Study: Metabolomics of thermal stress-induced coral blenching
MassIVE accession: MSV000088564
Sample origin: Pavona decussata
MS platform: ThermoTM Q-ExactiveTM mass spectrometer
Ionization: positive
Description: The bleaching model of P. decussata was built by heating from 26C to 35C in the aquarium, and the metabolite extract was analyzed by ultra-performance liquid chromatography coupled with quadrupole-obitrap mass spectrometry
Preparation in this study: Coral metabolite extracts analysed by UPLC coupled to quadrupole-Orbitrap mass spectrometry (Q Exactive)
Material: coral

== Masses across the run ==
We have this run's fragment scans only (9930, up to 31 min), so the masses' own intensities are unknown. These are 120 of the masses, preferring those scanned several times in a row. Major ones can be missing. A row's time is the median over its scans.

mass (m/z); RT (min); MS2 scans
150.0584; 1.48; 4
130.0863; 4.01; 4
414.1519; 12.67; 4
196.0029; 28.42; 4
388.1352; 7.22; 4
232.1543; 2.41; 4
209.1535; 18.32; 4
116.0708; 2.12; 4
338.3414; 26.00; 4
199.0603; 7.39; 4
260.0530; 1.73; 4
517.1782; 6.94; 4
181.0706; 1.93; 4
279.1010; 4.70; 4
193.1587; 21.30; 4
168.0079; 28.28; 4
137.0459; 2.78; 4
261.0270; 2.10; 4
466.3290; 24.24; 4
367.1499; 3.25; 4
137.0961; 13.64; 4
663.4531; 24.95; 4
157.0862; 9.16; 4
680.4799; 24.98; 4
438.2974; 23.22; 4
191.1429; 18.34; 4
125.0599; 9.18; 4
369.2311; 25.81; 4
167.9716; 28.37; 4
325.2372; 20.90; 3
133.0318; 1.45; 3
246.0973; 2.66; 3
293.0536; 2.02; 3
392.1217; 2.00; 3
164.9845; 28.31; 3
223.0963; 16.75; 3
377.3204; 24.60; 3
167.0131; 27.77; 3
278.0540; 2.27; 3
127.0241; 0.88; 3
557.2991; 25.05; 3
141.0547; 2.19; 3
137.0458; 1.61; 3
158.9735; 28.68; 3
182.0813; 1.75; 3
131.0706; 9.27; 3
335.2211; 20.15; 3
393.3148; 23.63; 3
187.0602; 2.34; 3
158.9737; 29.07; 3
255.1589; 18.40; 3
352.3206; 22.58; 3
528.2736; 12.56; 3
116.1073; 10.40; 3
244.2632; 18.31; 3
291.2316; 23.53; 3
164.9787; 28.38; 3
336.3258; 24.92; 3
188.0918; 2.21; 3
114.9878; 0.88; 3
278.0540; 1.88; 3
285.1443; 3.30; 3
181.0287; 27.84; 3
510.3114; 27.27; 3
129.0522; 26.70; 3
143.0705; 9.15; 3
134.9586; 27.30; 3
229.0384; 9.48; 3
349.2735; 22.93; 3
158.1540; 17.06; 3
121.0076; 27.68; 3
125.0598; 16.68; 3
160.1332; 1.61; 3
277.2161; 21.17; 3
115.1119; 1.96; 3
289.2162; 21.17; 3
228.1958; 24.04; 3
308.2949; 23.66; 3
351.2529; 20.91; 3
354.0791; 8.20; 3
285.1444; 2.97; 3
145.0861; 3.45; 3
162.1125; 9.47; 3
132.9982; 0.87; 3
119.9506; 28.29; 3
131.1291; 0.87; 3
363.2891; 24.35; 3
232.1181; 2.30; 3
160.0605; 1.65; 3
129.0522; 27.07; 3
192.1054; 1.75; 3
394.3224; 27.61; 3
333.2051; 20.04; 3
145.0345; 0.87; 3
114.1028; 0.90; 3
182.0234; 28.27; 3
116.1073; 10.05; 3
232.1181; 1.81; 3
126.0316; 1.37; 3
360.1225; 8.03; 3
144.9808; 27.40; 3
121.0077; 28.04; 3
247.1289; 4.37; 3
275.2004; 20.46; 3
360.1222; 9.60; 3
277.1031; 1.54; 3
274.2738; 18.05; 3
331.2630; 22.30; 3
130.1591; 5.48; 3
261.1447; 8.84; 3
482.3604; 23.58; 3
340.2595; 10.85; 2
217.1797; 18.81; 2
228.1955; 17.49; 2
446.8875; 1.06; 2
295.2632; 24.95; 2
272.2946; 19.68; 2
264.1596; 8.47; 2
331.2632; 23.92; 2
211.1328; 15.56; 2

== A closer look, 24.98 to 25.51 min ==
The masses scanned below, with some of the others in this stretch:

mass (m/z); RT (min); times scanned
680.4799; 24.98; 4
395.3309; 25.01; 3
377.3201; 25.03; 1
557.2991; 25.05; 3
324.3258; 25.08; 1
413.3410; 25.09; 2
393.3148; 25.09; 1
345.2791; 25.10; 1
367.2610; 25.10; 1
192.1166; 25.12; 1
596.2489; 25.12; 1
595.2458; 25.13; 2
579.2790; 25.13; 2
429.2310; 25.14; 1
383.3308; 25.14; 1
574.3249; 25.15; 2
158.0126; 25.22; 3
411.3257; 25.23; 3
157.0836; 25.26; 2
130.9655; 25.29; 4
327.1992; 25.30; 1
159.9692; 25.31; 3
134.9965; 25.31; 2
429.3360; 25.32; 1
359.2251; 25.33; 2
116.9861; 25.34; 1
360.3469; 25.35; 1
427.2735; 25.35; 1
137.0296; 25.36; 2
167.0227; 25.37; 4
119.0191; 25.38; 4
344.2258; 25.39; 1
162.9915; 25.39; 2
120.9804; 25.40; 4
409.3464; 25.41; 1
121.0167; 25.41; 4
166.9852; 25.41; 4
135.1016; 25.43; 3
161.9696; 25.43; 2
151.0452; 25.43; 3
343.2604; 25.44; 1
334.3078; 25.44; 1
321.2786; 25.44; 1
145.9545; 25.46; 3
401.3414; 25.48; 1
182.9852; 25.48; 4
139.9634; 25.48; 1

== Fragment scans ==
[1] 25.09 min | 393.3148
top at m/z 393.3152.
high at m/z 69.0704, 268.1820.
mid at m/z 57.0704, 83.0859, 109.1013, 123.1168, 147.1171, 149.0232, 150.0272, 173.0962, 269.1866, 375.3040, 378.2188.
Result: Best ion formula, uncertain: C28H41O+. Another ion of the same compound would help confirm this. Confidence 0.60.
Assigned peaks:
57.0704: C4H9+
69.0704: C5H9+
83.0859: C6H11+
109.1013: C8H13+
123.1168: C9H15+
147.1171: C11H15+
173.0962: C12H13O+
268.1820: C19H24O+•
375.3040: C28H39+ (H2O lost)
393.3152: C28H41O+ (precursor)

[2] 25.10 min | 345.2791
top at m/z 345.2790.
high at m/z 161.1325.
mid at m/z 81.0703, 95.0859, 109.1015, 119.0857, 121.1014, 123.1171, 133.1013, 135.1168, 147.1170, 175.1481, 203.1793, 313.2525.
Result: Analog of FA 22:5; mass difference +14.0157, +CH2. Likely C23H36O2, observed as [M+H]+. Likely change: one more CH2 (methylated form or homolog). The scaffold is a hypothesis.
Assigned peaks:
81.0703: C6H9+
95.0859: C7H11+
109.1015: C8H13+
119.0857: C9H11+
121.1014: C9H13+
123.1171: C9H15+
133.1013: C10H13+
135.1168: C10H15+
147.1170: C11H15+
161.1325: C12H17+
175.1481: C13H19+
203.1793: C15H23+
313.2525: C22H33O+ (CH4O lost)
345.2790: C23H37O2+ (precursor)

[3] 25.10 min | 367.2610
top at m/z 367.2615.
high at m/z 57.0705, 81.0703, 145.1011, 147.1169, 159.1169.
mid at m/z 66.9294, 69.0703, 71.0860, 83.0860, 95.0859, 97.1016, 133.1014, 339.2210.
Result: Appears at about the same time as scan 2, and together they fit one molecule, C23H36O2, as [M+H]+ there and [M+Na]+ here. So this ion is probably C23H36NaO2+.
Assigned peaks:
57.0705: C4H9+
69.0703: C5H9+
71.0860: C5H11+
81.0703: C6H9+
83.0860: C6H11+
95.0859: C7H11+
97.1016: C7H13+
133.1014: C10H13+
145.1011: C11H13+
147.1169: C11H15+
159.1169: C12H15+
367.2615: C23H36NaO2+ (precursor)

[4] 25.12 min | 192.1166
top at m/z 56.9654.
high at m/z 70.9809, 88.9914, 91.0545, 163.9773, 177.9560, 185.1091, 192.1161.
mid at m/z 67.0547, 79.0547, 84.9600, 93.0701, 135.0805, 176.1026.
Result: No confident formula. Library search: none.

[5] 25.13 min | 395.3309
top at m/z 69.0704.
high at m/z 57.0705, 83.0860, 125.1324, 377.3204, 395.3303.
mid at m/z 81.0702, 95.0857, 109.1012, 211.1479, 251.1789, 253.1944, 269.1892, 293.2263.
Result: The ion is C28H43O+. Confidence 1.00. Likely class: Steroids and steroid derivatives.
Assigned peaks:
57.0705: C4H9+
69.0704: C5H9+
81.0702: C6H9+
83.0860: C6H11+
95.0857: C7H11+
109.1012: C8H13+
125.1324: C9H17+
211.1479: C16H19+
251.1789: C19H23+
293.2263: C22H29+
377.3204: C28H41+ (H2O lost)
395.3303: C28H43O+ (precursor)

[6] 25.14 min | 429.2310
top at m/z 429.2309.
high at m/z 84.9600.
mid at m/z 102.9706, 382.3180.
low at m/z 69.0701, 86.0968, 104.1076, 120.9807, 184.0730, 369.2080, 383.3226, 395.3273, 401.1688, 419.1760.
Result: Small ions: 104.1076 C5H14NO+, 69.0701 C5H9+. No confident formula. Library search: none.

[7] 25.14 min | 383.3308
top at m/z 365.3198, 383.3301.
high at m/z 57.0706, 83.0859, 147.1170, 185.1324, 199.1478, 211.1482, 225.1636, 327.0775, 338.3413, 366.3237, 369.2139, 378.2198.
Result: The ion is C27H43O+. Confidence 0.97.
Assigned peaks:
57.0706: C4H9+
83.0859: C6H11+
147.1170: C11H15+
185.1324: C14H17+
199.1478: C15H19+
211.1482: C16H19+
225.1636: C17H21+
365.3198: C27H41+ (H2O lost)
383.3301: C27H43O+ (precursor)

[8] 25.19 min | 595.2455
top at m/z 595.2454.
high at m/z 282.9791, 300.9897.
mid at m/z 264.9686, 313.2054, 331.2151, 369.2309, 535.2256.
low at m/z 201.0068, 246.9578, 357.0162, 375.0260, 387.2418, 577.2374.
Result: Losses from the precursor: H2O to 577.2374, C2H4O2 to 535.2256. No confident formula. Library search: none.

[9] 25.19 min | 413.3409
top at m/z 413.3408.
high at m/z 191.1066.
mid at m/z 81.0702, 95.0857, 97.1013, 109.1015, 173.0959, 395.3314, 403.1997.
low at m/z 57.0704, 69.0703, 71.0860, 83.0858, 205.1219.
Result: The ion is C28H45O2+. Confidence 1.00. Likely class: Steroids and steroid derivatives.
Assigned peaks:
57.0704: C4H9+
69.0703: C5H9+
71.0860: C5H11+
81.0702: C6H9+
83.0858: C6H11+
95.0857: C7H11+
97.1013: C7H13+
109.1015: C8H13+
173.0959: C12H13O+
191.1066: C12H15O2+
205.1219: C13H17O2+
395.3314: C28H43O+ (H2O lost)
413.3408: C28H45O2+ (precursor)

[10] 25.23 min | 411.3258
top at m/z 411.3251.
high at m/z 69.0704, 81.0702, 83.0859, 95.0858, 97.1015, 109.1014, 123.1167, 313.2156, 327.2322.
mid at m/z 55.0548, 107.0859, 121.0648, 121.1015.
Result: The ion is C28H43O2+. Confidence 0.99. Likely class: Steroids and steroid derivatives.
Assigned peaks:
55.0548: C4H7+
69.0704: C5H9+
81.0702: C6H9+
83.0859: C6H11+
95.0858: C7H11+
97.1015: C7H13+
107.0859: C8H11+
109.1014: C8H13+
121.0648: C8H9O+
121.1015: C9H13+
123.1167: C9H15+
313.2156: C21H29O2+ (C7H14 lost)
327.2322: C22H31O2+ (C6H12 lost)
411.3251: C28H43O2+ (precursor)

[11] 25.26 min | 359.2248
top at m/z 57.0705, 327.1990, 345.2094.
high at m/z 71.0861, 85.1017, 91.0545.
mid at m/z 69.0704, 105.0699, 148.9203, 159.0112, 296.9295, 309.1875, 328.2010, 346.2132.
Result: Formula only (level 4): C19H34O4S, [M+H]+.
Assigned peaks:
57.0705: C4H9+
69.0704: C5H9+
71.0861: C5H11+
85.1017: C6H13+
91.0545: C7H7+
105.0699: C8H9+
159.0112: C6H7O3S+
327.1990: C18H31O3S+ (CH4O lost)
345.2094: C18H33O4S+ (CH2 lost)

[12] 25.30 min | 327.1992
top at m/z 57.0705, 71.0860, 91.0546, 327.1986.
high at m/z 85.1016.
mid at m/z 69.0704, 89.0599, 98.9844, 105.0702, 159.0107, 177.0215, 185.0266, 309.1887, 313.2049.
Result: Ion C18H31O3S+, likely [M+H]+ of C18H30O3S; structure open. Confidence 1.00. Likely class: Benzene and substituted derivatives.
Assigned peaks:
57.0705: C4H9+
69.0704: C5H9+
71.0860: C5H11+
85.1016: C6H13+
91.0546: C7H7+
105.0702: C8H9+
159.0107: C6H7O3S+
185.0266: C8H9O3S+
309.1887: C18H29O2S+ (H2O lost)
327.1986: C18H31O3S+ (precursor)
Ranked candidates for C18H30O3S [M+H]+:
0.20 Dodecylbenzenesulfonic acid, CCCCCCCCCCCCc1ccc(S(=O)(=O)O)cc1
0.07 3-dodecylbenzenesulfonic acid, CCCCCCCCCCCCc1cccc(S(=O)(=O)O)c1
0.05 4-dodecan-3-ylbenzenesulfonic acid, CCCCCCCCCC(CC)c1ccc(S(=O)(=O)O)cc1
0.04 4-dodecan-2-ylbenzenesulfonic acid, CCCCCCCCCCC(C)c1ccc(S(=O)(=O)O)cc1
0.03 4-dodecan-5-ylbenzenesulfonic acid, CCCCCCCC(CCCC)c1ccc(S(=O)(=O)O)cc1
0.61 other

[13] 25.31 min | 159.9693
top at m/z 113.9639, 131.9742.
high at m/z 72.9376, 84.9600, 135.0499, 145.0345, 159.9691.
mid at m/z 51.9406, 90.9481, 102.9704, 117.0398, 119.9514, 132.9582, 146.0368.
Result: Reads as inorganic or metal-containing ion. Confidence 0.80.

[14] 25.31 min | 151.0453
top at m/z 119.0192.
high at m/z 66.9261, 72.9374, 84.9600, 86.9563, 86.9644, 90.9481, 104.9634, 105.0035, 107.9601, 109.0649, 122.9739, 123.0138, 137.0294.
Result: Losses from the precursor: C2H4 to 123.0138, CH4O to 119.0192, C2H6O to 105.0035. No confident formula. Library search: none.

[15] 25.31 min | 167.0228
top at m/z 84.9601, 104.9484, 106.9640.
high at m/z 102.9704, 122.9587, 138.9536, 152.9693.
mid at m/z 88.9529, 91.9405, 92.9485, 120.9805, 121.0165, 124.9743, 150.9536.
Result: Reads as inorganic or metal-containing ion. Confidence 0.80.

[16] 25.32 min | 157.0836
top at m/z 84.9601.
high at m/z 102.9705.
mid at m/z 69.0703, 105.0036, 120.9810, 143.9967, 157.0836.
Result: The ion is C6H14NaO3+. Another ion of the same compound would help confirm this. Some main peaks are unassigned, so the spectrum may be mixed.

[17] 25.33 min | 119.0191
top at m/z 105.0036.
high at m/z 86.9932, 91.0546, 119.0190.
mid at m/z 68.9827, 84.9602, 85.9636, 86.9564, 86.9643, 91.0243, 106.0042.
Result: Likely magnesium adduct ion: MgC2H7O4+. Confidence 0.97.

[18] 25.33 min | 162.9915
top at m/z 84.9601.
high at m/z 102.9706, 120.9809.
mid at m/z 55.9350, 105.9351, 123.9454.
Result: Reads as inorganic or metal-containing ion. Confidence 0.80.

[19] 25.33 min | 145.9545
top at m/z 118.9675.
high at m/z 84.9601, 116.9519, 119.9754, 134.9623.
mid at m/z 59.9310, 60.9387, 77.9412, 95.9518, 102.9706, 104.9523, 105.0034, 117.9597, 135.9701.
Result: Reads as inorganic or metal-containing ion. Confidence 0.80.

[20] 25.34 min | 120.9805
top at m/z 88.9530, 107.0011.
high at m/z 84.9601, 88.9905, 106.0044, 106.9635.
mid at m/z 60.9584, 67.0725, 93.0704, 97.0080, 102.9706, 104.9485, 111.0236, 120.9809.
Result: Losses from the precursor: H2O to 102.9706, 2 H2O to 84.9601, C2H4O2 to 60.9584. No confident formula. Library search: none.

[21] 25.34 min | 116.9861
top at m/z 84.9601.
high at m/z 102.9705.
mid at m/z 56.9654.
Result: Reads as inorganic or metal-containing ion. Confidence 0.80.

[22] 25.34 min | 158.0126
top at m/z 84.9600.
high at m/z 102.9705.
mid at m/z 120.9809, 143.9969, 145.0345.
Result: Likely calcium adduct ion: CaC4H8NO3+. Confidence 0.67.

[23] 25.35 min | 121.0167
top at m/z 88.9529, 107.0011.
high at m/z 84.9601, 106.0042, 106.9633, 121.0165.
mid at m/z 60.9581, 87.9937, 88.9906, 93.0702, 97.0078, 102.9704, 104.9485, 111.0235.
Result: Losses from the precursor: CH4O to 88.9906. No confident formula. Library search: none.

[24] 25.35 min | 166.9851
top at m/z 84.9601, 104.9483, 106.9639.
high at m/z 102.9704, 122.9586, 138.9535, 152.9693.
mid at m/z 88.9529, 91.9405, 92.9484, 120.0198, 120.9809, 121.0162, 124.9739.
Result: Reads as inorganic or metal-containing ion. Confidence 0.80.

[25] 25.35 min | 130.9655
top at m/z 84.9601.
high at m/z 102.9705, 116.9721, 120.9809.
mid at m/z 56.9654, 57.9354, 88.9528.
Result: Reads as inorganic or metal-containing ion. Confidence 0.80.

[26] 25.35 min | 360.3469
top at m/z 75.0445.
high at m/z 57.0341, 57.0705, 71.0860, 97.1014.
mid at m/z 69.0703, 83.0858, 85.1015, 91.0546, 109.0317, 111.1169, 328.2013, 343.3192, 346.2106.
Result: The ion is C21H46NO3+. Confidence 1.00.
Assigned peaks:
57.0341: C3H5O+
57.0705: C4H9+
69.0703: C5H9+
71.0860: C5H11+
75.0445: C3H7O2+
83.0858: C6H11+
85.1015: C6H13+
91.0546: C7H7+
97.1014: C7H13+
111.1169: C8H15+

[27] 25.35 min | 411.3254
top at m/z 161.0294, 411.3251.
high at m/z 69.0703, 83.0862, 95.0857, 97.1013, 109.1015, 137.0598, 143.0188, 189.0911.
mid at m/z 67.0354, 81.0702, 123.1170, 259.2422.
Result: The ion is C28H43O2+. Confidence 0.96. Likely class: Steroids and steroid derivatives. A better scan would help confirm this.
Assigned peaks:
69.0703: C5H9+
81.0702: C6H9+
83.0862: C6H11+
95.0857: C7H11+
97.1013: C7H13+
109.1015: C8H13+
123.1170: C9H15+
137.0598: C8H9O2+
189.0911: C12H13O2+
259.2422: C19H31+
411.3251: C28H43O2+ (precursor)

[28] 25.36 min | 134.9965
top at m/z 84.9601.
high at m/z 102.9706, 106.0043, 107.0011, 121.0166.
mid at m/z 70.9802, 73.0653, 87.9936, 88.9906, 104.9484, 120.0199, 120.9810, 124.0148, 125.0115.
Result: Reads as metal adduct ion. Confidence 0.83.

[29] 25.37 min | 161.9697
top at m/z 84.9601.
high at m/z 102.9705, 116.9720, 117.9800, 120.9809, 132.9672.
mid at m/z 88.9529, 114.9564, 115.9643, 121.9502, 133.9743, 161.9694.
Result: Reads as inorganic or metal-containing ion. Confidence 0.80.

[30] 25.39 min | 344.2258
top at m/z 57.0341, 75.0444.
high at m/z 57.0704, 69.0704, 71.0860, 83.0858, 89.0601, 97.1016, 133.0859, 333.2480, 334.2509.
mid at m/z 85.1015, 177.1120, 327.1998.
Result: Best ion formula, uncertain: C18H34NO3S+. Confidence 0.70.
Assigned peaks:
57.0341: C3H5O+
57.0704: C4H9+
69.0704: C5H9+
71.0860: C5H11+
75.0444: C3H7O2+
83.0858: C6H11+
85.1015: C6H13+
97.1016: C7H13+
327.1998: C18H31O3S+ (NH3 lost)
Ranked candidates for C18H30O3S [M+NH4]+:
0.13 Dodecylbenzenesulfonic acid, CCCCCCCCCCCCc1ccc(S(=O)(=O)O)cc1
0.03 2-dodecylbenzenesulfonic acid, CCCCCCCCCCCCc1ccccc1S(=O)(=O)O
0.84 other

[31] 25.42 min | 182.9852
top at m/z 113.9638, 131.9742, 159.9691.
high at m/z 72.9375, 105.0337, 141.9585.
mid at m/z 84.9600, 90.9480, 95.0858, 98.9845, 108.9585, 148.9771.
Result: Reads as inorganic or metal-containing ion. Confidence 0.80.

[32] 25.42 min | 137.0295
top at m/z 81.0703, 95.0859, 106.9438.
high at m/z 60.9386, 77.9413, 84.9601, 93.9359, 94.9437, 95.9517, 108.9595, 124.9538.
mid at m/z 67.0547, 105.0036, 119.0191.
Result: Losses from the precursor: H2O to 119.0191, CH4O to 105.0036. No confident formula. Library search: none.

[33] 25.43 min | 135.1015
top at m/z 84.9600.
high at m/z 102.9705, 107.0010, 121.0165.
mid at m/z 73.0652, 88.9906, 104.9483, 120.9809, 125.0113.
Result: Ion C6H15O3+, likely [M+H]+ of C6H14O3; structure open. Some main peaks are unassigned, so the spectrum may be mixed.

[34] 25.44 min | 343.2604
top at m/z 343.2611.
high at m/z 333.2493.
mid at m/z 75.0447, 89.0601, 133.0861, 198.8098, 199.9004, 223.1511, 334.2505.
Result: The ion is C21H36NaO2+. Another ion of the same compound would help confirm this.

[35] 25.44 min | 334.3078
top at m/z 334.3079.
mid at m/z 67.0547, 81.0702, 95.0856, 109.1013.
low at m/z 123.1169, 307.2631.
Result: Small ions: 123.1169 C9H15+, 109.1013 C8H13+, 95.0856 C7H11+, 81.0702 C6H9+, 67.0547 C5H7+. Candidate ion formulas, none certain: C20H41NNaO+ 0.08. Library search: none.

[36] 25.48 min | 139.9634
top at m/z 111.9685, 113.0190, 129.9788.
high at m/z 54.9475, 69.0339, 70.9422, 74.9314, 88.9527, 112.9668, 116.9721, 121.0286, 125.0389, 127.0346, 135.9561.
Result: Losses from the precursor: CO to 111.9685. No confident formula. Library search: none.

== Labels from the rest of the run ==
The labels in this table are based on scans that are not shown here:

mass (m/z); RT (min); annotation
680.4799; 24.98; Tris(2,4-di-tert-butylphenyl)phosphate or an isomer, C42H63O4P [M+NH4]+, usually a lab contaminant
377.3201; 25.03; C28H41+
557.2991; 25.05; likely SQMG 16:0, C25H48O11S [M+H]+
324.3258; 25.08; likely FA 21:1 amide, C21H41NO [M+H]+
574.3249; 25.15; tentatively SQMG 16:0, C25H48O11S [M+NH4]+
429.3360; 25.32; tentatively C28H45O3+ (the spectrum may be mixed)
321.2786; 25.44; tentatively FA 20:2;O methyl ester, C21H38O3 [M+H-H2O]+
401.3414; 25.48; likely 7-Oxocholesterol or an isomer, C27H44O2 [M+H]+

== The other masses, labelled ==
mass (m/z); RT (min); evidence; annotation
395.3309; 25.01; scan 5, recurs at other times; C28H43O+ (perhaps background, or a peak's tail)
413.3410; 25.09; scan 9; C28H45O2+
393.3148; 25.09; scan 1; tentatively C28H41O+
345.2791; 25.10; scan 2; probably C23H36O2 [M+H]+
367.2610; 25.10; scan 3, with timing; probably [M+Na]+ of the molecule that gives 345.2791 (C23H36O2)
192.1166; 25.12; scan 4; unknown
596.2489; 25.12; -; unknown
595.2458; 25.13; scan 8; unknown
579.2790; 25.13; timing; probably [M+Na]+ of the molecule that gives 557.2991 (likely SQMG 16:0)
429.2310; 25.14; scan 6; unknown
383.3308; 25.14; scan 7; C27H43O+
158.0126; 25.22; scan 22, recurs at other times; probably a calcium adduct ion (perhaps background, or a peak's tail)
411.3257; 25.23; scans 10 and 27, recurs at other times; C28H43O2+ (perhaps background, or a peak's tail)
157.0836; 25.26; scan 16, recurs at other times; probably C6H14NaO3+ (the spectrum may be mixed) (perhaps background, or a peak's tail)
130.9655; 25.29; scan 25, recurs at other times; probably an inorganic or metal-containing ion (perhaps background, or a peak's tail)
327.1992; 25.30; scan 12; probably C18H30O3S [M+H]+
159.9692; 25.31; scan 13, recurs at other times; probably an inorganic or metal-containing ion (perhaps background, or a peak's tail)
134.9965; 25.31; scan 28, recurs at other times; probably a metal adduct ion (perhaps background, or a peak's tail)
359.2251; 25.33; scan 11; probably C19H34O4S [M+H]+
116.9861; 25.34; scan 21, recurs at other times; probably an inorganic or metal-containing ion (perhaps background, or a peak's tail)
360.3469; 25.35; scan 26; C21H46NO3+
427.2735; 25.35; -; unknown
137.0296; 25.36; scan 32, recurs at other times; unknown (perhaps background, or a peak's tail)
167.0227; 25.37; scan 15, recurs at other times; probably an inorganic or metal-containing ion (perhaps background, or a peak's tail)
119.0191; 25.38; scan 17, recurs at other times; probably a magnesium adduct ion (perhaps background, or a peak's tail)
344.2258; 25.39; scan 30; tentatively C18H34NO3S+
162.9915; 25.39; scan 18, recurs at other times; probably an inorganic or metal-containing ion (perhaps background, or a peak's tail)
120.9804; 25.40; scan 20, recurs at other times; unknown (perhaps background, or a peak's tail)
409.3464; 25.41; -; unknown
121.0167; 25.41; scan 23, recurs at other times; unknown (perhaps background, or a peak's tail)
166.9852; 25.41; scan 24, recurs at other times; probably an inorganic or metal-containing ion (perhaps background, or a peak's tail)
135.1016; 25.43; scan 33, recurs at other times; probably C6H14O3 [M+H]+ (the spectrum may be mixed) (perhaps background, or a peak's tail)
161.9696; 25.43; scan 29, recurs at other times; probably an inorganic or metal-containing ion (perhaps background, or a peak's tail)
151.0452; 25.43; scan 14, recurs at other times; unknown (perhaps background, or a peak's tail)
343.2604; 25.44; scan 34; probably C21H36NaO2+
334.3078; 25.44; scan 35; unknown
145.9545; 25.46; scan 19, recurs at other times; probably an inorganic or metal-containing ion (perhaps background, or a peak's tail)
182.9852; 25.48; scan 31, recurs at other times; probably an inorganic or metal-containing ion (perhaps background, or a peak's tail)
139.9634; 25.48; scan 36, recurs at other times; unknown (perhaps background, or a peak's tail)

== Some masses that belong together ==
- At 25.05 min, 2 masses probably come from one molecule, likely SQMG 16:0 (C25H48O11S): 557.2991 [M+H]+ and 579.2790 [M+Na]+.
- At 25.10 min, 2 masses probably come from one molecule, C23H36O2: 345.2791 [M+H]+ and 367.2610 [M+Na]+.